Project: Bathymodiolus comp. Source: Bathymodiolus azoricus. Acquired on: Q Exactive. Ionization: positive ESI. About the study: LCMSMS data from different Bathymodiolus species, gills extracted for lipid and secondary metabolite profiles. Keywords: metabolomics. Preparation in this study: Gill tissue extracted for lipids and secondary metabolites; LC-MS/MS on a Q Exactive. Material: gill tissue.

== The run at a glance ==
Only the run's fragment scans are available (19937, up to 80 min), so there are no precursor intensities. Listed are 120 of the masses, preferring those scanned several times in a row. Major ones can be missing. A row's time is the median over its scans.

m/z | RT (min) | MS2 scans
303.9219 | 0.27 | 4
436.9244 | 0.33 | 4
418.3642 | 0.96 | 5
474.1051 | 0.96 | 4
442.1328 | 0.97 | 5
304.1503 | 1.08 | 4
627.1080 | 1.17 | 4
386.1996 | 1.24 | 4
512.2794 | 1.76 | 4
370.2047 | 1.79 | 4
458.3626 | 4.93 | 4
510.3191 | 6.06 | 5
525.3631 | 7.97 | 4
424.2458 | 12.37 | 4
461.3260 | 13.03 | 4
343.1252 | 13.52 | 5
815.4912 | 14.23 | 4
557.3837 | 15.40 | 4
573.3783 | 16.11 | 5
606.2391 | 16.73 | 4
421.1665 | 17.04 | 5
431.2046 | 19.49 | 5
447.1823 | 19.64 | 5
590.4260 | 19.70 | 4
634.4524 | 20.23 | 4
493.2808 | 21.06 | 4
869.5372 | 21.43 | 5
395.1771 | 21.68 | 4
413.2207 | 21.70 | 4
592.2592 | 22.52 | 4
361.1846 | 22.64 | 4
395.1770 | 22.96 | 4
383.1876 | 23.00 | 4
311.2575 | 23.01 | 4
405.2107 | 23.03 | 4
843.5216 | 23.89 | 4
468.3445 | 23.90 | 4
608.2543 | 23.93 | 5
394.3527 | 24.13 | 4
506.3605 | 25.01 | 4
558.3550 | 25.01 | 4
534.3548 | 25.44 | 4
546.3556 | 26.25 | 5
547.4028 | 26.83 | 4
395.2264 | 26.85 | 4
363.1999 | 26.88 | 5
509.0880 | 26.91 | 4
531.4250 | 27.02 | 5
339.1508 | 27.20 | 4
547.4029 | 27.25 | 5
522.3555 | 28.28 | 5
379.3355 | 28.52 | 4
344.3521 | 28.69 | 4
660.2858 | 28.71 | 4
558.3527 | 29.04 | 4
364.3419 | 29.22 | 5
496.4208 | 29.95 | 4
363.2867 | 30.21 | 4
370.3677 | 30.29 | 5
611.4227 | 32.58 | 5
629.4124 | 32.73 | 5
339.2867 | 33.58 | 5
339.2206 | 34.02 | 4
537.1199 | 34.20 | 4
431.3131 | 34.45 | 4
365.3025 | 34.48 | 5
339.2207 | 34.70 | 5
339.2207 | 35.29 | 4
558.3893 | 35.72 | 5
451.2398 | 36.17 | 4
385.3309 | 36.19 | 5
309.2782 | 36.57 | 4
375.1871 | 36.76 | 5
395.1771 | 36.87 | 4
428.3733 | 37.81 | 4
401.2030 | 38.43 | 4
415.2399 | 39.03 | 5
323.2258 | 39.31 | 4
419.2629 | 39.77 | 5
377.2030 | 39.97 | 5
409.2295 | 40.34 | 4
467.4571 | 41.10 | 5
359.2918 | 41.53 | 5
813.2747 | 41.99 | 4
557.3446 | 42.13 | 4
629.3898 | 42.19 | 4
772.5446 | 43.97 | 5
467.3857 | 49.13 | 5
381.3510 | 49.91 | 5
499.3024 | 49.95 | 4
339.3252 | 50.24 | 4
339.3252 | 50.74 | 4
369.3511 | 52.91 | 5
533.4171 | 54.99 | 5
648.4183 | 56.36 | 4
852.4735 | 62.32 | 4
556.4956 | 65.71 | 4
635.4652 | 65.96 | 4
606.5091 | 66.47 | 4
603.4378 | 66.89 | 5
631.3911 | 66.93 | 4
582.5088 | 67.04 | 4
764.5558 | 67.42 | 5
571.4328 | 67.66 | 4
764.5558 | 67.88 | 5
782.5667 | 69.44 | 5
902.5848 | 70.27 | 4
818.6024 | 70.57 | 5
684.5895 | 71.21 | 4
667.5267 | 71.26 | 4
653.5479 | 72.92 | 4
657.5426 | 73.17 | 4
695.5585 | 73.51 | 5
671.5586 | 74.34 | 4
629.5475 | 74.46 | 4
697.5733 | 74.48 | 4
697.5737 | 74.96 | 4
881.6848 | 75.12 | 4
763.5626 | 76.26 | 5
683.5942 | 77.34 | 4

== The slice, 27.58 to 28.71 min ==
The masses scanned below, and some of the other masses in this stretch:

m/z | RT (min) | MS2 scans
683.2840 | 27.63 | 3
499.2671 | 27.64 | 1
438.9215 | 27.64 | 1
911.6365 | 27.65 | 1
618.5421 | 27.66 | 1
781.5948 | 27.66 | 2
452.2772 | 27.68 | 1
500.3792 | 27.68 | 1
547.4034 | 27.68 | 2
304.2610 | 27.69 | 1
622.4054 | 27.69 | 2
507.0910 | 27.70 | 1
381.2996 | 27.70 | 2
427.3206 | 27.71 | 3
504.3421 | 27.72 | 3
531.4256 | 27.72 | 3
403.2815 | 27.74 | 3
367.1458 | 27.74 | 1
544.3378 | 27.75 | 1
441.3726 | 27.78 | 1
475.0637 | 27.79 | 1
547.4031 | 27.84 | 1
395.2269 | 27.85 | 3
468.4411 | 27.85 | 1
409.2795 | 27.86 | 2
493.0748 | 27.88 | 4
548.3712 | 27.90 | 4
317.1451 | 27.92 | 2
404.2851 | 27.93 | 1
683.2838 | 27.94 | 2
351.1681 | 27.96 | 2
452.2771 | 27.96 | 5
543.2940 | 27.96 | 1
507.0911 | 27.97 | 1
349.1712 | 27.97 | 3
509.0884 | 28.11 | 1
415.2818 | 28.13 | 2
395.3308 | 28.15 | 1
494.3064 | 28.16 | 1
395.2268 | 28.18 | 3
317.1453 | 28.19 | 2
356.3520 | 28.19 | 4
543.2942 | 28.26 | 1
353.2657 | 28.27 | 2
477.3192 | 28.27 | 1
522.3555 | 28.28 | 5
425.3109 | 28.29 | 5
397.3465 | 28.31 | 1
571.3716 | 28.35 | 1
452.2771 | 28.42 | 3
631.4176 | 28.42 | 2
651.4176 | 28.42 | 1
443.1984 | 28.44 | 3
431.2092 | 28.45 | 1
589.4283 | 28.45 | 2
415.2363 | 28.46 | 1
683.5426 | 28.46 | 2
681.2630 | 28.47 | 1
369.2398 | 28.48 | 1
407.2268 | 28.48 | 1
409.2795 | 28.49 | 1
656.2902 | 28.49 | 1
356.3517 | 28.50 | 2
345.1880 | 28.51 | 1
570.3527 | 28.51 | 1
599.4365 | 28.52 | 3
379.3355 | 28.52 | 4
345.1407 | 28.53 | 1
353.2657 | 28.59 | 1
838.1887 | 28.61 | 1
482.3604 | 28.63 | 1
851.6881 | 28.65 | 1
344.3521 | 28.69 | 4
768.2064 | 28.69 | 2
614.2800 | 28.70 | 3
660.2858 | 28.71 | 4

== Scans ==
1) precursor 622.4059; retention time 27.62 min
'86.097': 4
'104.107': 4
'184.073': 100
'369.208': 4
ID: Ion C31H61NO9P+, likely [M]+ of C31H61NO9P; structure open. Class: Glycerophospholipids.
Peaks: 104.107: C5H14NO+; 184.073: C5H15NO4P+

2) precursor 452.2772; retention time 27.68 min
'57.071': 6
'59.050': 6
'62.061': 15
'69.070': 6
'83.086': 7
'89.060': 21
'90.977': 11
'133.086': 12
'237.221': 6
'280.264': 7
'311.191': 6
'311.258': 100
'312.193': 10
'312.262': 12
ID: lysophosphatidylethanolamine; LPE 16:1; C21H42NO7P; [M+H]+. The chain is known only by its carbons and double bonds.
Peaks: 57.071: C4H9+; 59.050: C3H7O+; 62.061: C2H8NO+; 69.070: C5H9+; 83.086: C6H11+; 89.060: C4H9O2+; 133.086: C6H13O3+; 237.221: C16H29O+; 280.264: C18H34NO+; 311.258: C19H35O3+

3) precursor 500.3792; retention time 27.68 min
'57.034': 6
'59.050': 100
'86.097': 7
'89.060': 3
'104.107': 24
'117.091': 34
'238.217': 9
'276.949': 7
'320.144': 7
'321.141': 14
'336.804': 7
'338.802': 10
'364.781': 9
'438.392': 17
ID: Composition C24H54NO9+; not identified further. Class: Organooxygen compounds.
Peaks: 57.034: C3H5O+; 59.050: C3H7O+; 117.091: C6H13O2+; 238.217: C15H28NO+

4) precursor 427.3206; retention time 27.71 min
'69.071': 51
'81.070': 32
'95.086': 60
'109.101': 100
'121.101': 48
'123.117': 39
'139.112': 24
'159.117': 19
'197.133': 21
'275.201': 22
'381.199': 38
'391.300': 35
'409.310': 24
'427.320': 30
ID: Composition C28H43O3+; not identified further.
Peaks: 69.071: C5H9+; 81.070: C6H9+; 95.086: C7H11+; 109.101: C8H13+; 121.101: C9H13+; 123.117: C9H15+; 139.112: C9H15O+; 159.117: C12H15+; 197.133: C15H17+; 275.201: C18H27O2+; 391.300: C28H39O+ loss of 2 H2O; 427.320: precursor

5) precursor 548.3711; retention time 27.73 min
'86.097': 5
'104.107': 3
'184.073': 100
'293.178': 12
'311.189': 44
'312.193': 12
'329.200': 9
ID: LPC 20:2, C28H54NO7P, [M+H]+; lysophosphatidylcholine by its class-specific fragments.
Peaks: 86.097: C5H12N+; 184.073: C5H15NO4P+; 293.178: C20H23NO+•

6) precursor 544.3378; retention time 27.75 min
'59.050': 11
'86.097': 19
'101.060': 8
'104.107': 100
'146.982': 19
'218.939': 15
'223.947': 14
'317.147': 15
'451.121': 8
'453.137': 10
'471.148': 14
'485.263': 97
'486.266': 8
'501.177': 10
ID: Ion C26H52NNaO7P+, likely [M+Na]+ of C26H52NO7P; structure open. Class: Glycerophospholipids.
Peaks: 59.050: C3H7O+; 86.097: C5H12N+; 101.060: C5H9O2+; 104.107: C5H14NO+; 146.982: C2H5NaO4P+; 485.263: C23H43NaO7P+ loss of C3H9N

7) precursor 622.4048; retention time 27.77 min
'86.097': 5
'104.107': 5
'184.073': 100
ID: Tentatively the lipid PC 23:1;O (C31H61NO9P, [M]+). This scan alone may not settle the call.
Peaks: 86.097: C5H12N+; 104.107: C5H14NO+; 184.073: C5H15NO4P+

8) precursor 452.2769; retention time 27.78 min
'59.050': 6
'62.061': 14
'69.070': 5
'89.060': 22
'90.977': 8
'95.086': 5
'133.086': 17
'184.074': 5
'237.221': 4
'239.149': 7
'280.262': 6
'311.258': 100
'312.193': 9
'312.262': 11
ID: [M+H]+ of LPE 16:1, C21H42NO7P (rule-based lipid annotation).
Peaks: 59.050: C3H7O+; 62.061: C2H8NO+; 69.070: C5H9+; 89.060: C4H9O2+; 95.086: C7H11+; 133.086: C6H13O3+; 237.221: C16H29O+; 311.258: C19H35O3+; 312.193: C13H31NO5P+

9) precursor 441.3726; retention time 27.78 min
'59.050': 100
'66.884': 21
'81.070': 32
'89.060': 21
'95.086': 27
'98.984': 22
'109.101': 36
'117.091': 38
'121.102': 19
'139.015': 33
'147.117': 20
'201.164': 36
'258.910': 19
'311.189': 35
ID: Composition C30H49O2+; not identified further.
Peaks: 59.050: C3H7O+; 81.070: C6H9+; 95.086: C7H11+; 109.101: C8H13+; 117.091: C6H13O2+; 121.102: C9H13+; 147.117: C11H15+; 201.164: C15H21+

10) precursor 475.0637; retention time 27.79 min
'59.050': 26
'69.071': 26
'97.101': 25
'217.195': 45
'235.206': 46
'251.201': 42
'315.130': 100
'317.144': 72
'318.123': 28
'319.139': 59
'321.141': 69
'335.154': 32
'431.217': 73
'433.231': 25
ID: By mass alone: 97.101 C7H13+, 69.071 C5H9+, 59.050 C3H7O+.

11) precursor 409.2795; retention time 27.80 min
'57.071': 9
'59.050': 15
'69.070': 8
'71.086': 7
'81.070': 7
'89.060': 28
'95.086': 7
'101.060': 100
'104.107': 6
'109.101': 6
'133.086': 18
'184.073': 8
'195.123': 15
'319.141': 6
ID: Ion C20H41O8+, likely [M+H]+ of C20H40O8; structure open. Class: Carboxylic acids and derivatives.
Peaks: 57.071: C4H9+; 59.050: C3H7O+; 69.070: C5H9+; 71.086: C5H11+; 81.070: C6H9+; 89.060: C4H9O2+; 95.086: C7H11+; 101.060: C5H9O2+; 109.101: C8H13+; 133.086: C6H13O3+; 195.123: C8H19O5+

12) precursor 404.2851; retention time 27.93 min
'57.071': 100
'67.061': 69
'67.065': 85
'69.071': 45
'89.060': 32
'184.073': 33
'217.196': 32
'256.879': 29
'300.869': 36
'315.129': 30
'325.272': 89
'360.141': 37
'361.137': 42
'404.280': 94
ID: By mass alone: 89.060 C4H9O2+, 69.071 C5H9+, 57.071 C4H9+.

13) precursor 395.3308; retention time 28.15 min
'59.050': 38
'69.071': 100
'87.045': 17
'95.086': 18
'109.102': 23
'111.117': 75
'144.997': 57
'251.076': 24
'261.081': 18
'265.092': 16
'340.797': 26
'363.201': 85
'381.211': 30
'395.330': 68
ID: Best ion formula, uncertain: C28H43O+.

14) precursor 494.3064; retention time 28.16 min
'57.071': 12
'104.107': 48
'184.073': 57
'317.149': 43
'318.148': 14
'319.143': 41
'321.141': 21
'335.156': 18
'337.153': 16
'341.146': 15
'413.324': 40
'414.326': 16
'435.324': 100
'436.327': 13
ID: By mass alone: 104.107 C5H14NO+, 57.071 C4H9+.

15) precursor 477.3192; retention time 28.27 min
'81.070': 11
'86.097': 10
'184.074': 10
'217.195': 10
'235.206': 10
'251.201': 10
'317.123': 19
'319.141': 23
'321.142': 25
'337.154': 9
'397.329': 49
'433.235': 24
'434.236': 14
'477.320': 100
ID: By mass alone: 86.097 C5H12N+, 81.070 C6H9+.

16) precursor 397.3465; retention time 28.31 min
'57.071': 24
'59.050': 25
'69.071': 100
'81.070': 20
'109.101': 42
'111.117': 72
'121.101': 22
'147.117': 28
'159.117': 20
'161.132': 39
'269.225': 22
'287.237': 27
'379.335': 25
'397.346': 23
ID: Composition C28H45O+; not identified further. Class: Steroids and steroid derivatives.
Peaks: 57.071: C4H9+; 59.050: C3H7O+; 69.071: C5H9+; 81.070: C6H9+; 109.101: C8H13+; 111.117: C8H15+; 121.101: C9H13+; 147.117: C11H15+; 159.117: C12H15+; 161.132: C12H17+; 287.237: C20H31O+; 397.346: precursor

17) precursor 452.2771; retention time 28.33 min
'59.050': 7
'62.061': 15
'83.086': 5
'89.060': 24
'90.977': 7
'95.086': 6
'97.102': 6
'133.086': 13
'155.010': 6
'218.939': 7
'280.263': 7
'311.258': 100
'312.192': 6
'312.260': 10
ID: Lipid: LPE 16:1 (C21H42NO7P, [M+H]+).
Peaks: 59.050: C3H7O+; 62.061: C2H8NO+; 83.086: C6H11+; 89.060: C4H9O2+; 95.086: C7H11+; 97.102: C7H13+; 133.086: C6H13O3+; 155.010: C3H8O5P+; 280.263: C18H34NO+; 311.258: C19H35O3+

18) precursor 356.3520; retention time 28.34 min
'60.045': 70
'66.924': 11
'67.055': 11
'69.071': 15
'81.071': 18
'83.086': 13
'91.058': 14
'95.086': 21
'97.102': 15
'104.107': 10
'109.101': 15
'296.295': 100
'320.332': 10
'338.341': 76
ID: Ion C22H46NO2+, likely [M+H]+ of C22H45NO2; structure open.
Peaks: 60.045: C2H6NO+; 67.055: C5H7+; 69.071: C5H9+; 81.071: C6H9+; 83.086: C6H11+; 95.086: C7H11+; 97.102: C7H13+; 104.107: C5H14NO+; 109.101: C8H13+; 296.295: C19H38NO+ loss of C3H8O; 320.332: C22H42N+ loss of 2 H2O

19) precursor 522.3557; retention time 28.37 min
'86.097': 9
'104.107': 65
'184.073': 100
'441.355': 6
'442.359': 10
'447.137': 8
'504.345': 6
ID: Lipid: LPC 18:1 (C26H52NO7P, [M+H]+).
Peaks: 86.097: C5H12N+; 104.107: C5H14NO+; 184.073: C5H15NO4P+; 504.345: C26H51NO6P+ loss of H2O

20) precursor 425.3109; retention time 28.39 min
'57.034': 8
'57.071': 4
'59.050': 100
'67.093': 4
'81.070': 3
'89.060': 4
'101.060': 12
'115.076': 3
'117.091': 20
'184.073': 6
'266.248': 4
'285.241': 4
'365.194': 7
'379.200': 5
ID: Tentative: PPG (7) (C21H44O8, [M+H]+), CC(COC(C)CO)OCC(C)OCC(C)OCC(C)OCC(C)OCC(C)O, or a close isomer. (Organic oxygen compounds > Organooxygen compounds).
Peaks: 57.034: C3H5O+; 59.050: C3H7O+; 89.060: C4H9O2+; 115.076: C6H11O2+; 117.091: C6H13O2+

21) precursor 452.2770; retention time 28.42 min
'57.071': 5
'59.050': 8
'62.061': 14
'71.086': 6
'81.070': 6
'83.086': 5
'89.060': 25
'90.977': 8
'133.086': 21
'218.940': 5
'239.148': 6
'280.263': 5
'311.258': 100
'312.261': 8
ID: LPE 16:1, C21H42NO7P, [M+H]+; lysophosphatidylethanolamine by its class-specific fragments.
Peaks: 57.071: C4H9+; 59.050: C3H7O+; 62.061: C2H8NO+; 71.086: C5H11+; 81.070: C6H9+; 83.086: C6H11+; 89.060: C4H9O2+; 133.086: C6H13O3+; 280.263: C18H34NO+; 311.258: C19H35O3+

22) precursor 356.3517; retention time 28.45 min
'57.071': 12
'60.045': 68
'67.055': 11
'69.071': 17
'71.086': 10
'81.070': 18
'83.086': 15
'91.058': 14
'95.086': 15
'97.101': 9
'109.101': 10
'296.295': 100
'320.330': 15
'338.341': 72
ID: Ion C22H46NO2+, likely [M+H]+ of C22H45NO2; structure open.
Peaks: 57.071: C4H9+; 60.045: C2H6NO+; 67.055: C5H7+; 69.071: C5H9+; 71.086: C5H11+; 81.070: C6H9+; 83.086: C6H11+; 95.086: C7H11+; 97.101: C7H13+; 109.101: C8H13+; 296.295: C19H38NO+ loss of C3H8O

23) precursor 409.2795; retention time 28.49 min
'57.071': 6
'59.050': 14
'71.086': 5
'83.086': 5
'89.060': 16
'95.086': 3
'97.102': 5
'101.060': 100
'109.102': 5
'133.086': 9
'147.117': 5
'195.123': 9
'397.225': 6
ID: Ion C20H41O8+, likely [M+H]+ of C20H40O8; structure open. Class: Carboxylic acids and derivatives.
Peaks: 57.071: C4H9+; 59.050: C3H7O+; 71.086: C5H11+; 83.086: C6H11+; 89.060: C4H9O2+; 97.102: C7H13+; 101.060: C5H9O2+; 109.102: C8H13+; 133.086: C6H13O3+; 147.117: C11H15+; 195.123: C8H19O5+

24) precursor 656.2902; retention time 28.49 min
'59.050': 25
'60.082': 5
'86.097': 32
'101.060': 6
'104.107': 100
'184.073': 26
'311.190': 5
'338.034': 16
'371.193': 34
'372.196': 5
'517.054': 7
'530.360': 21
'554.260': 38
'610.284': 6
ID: By mass alone: 104.107 C5H14NO+, 101.060 C5H9O2+, 86.097 C5H12N+, 59.050 C3H7O+.

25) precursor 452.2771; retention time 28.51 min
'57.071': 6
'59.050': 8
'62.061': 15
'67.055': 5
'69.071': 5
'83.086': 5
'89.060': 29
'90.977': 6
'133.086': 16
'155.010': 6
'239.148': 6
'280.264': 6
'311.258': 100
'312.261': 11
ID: Fragments are those of a lysophosphatidylethanolamine. Mass fits LPE 16:1, C21H42NO7P, as [M+H]+.
Peaks: 57.071: C4H9+; 59.050: C3H7O+; 62.061: C2H8NO+; 67.055: C5H7+; 69.071: C5H9+; 83.086: C6H11+; 89.060: C4H9O2+; 133.086: C6H13O3+; 155.010: C3H8O5P+; 280.264: C18H34NO+; 311.258: C19H35O3+

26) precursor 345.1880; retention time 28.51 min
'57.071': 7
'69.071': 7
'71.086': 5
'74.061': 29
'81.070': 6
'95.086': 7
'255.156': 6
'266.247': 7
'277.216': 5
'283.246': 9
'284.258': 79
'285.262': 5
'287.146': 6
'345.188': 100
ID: By mass alone: 95.086 C7H11+, 81.070 C6H9+, 74.061 C3H8NO+, 71.086 C5H11+, 69.071 C5H9+, 57.071 C4H9+.

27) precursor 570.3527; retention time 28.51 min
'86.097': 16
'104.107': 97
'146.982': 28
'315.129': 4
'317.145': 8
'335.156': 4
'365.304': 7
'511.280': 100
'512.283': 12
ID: Tentatively the lipid LPC 20:2 (C28H54NO7P, [M+Na]+).
Peaks: 86.097: C5H12N+; 104.107: C5H14NO+; 146.982: C2H5NaO4P+; 365.304: C21H42NaO3+; 511.280: C25H45NaO7P+ loss of C3H9N

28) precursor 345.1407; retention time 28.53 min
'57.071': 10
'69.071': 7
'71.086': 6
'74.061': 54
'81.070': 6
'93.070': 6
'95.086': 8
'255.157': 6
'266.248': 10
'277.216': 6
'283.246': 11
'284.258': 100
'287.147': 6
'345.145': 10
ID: By mass alone: 95.086 C7H11+, 93.070 C7H9+, 81.070 C6H9+, 74.061 C3H8NO+, 71.086 C5H11+, 69.071 C5H9+, 57.071 C4H9+.

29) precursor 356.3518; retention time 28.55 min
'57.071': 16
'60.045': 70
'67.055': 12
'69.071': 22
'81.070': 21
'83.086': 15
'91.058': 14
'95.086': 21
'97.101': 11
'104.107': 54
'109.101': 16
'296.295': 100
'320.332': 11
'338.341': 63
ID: Ion C22H46NO2+, likely [M+H]+ of C22H45NO2; structure open.
Peaks: 57.071: C4H9+; 60.045: C2H6NO+; 67.055: C5H7+; 69.071: C5H9+; 81.070: C6H9+; 83.086: C6H11+; 95.086: C7H11+; 97.101: C7H13+; 104.107: C5H14NO+; 109.101: C8H13+; 296.295: C19H38NO+ loss of C3H8O; 320.332: C22H42N+ loss of 2 H2O; 338.341: C22H44NO+ loss of H2O

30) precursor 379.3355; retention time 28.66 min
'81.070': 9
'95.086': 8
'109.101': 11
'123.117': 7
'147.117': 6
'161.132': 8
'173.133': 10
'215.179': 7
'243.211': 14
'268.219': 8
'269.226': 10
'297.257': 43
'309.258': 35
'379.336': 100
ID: Composition C28H43+; not identified further.
Peaks: 81.070: C6H9+; 95.086: C7H11+; 109.101: C8H13+; 123.117: C9H15+; 147.117: C11H15+; 161.132: C12H17+; 173.133: C13H17+; 215.179: C16H23+; 243.211: C18H27+; 268.219: C20H28+•; 297.257: C22H33+ loss of C6H10; 309.258: C23H33+ loss of C5H10; 379.336: precursor

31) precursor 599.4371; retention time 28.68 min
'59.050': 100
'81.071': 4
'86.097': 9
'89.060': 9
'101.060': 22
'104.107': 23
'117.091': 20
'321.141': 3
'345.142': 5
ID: Tentatively CC(O)COC(C)COC(C)COC(C)COC(C)COCC(C)OCC(C)OCC(C)OCC(C)OCC(C)O or a related isomer (C30H62O11, [M+H]+). Class: Organooxygen compounds.
Peaks: 59.050: C3H7O+; 89.060: C4H9O2+; 101.060: C5H9O2+; 117.091: C6H13O2+

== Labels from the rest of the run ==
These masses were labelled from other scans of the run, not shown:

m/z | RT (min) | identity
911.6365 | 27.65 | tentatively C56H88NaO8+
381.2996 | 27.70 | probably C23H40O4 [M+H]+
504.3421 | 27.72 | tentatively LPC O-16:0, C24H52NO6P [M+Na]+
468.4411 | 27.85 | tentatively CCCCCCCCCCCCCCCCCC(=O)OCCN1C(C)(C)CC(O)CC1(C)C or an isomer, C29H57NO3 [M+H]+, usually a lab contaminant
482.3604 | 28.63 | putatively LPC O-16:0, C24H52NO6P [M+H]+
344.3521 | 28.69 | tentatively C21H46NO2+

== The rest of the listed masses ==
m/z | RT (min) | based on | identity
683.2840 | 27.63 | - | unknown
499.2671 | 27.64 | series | likely a PEG-type polymer or detergent, one of a series with steps of C2H4O
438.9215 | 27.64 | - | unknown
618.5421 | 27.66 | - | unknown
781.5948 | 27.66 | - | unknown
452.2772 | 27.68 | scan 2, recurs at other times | LPE 16:1, C21H42NO7P [M+H]+ (perhaps background, or a peak's tail)
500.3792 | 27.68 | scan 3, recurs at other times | C24H54NO9+ (perhaps background, or a peak's tail)
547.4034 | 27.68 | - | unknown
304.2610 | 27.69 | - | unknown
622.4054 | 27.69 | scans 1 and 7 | tentatively PC 23:1;O, C31H61NO9P [M]+
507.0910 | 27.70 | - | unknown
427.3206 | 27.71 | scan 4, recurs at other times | C28H43O3+ (perhaps background, or a peak's tail)
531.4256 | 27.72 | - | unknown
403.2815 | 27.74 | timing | probably [M+Na]+ of the molecule that gives 381.2996 (C23H40O4)
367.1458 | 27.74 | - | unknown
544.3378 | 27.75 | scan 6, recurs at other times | probably C26H52NO7P [M+Na]+ (perhaps background, or a peak's tail)
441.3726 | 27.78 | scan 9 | C30H49O2+
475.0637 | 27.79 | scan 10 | unknown
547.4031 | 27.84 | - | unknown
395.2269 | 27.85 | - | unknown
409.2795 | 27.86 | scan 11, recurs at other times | probably C20H40O8 [M+H]+ (perhaps background, or a peak's tail)
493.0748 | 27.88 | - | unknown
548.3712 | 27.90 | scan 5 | LPC 20:2, C28H54NO7P [M+H]+
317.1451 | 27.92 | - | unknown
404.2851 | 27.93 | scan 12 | unknown
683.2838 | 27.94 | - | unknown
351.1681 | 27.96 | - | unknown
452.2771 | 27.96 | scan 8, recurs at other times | LPE 16:1, C21H42NO7P [M+H]+ (perhaps background, or a peak's tail)
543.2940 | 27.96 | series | likely a PEG-type polymer or detergent, one of a series with steps of C2H4O
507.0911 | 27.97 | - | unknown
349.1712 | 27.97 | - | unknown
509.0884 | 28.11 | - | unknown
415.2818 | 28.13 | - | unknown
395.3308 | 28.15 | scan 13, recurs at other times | tentatively C28H43O+ (perhaps background, or a peak's tail)
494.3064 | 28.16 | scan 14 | unknown
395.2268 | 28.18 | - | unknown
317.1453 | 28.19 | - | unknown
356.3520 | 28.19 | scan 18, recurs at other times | probably C22H45NO2 [M+H]+ (perhaps background, or a peak's tail)
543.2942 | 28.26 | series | likely a PEG-type polymer or detergent, one of a series with steps of C2H4O
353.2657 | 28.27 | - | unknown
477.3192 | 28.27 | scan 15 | unknown
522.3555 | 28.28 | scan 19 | LPC 18:1, C26H52NO7P [M+H]+
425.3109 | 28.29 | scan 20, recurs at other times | tentatively PPG (7) or an isomer, C21H44O8 [M+H]+, usually a lab contaminant (perhaps background, or a peak's tail)
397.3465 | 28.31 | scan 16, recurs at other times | C28H45O+ (perhaps background, or a peak's tail)
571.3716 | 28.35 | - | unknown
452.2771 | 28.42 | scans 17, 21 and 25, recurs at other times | LPE 16:1, C21H42NO7P [M+H]+ (perhaps background, or a peak's tail)
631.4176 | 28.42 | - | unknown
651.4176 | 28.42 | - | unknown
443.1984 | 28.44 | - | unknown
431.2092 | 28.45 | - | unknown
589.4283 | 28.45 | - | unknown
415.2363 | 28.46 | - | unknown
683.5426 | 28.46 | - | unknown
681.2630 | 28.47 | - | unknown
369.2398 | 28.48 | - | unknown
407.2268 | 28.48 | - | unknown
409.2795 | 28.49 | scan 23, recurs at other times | probably C20H40O8 [M+H]+ (perhaps background, or a peak's tail)
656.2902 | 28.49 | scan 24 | unknown
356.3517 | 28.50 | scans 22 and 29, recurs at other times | probably C22H45NO2 [M+H]+ (perhaps background, or a peak's tail)
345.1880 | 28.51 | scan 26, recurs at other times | unknown (perhaps background, or a peak's tail)
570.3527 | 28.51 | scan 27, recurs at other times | tentatively LPC 20:2, C28H54NO7P [M+Na]+ (perhaps background, or a peak's tail)
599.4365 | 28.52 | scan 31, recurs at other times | tentatively CC(O)COC(C)COC(C)COC(C)COC(C)COCC(C)OCC(C)OCC(C)OCC(C)OCC(C)O or an isomer, C30H62O11 [M+H]+, usually a lab contaminant (perhaps background, or a peak's tail)
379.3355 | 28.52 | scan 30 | C28H43+
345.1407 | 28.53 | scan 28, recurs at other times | unknown (perhaps background, or a peak's tail)
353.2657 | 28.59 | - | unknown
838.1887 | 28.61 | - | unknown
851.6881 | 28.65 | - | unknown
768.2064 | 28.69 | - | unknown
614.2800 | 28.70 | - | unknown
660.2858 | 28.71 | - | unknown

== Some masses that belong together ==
- At 27.70 min, 2 masses probably come from one molecule, C23H40O4: 381.2996 [M+H]+ and 403.2815 [M+Na]+.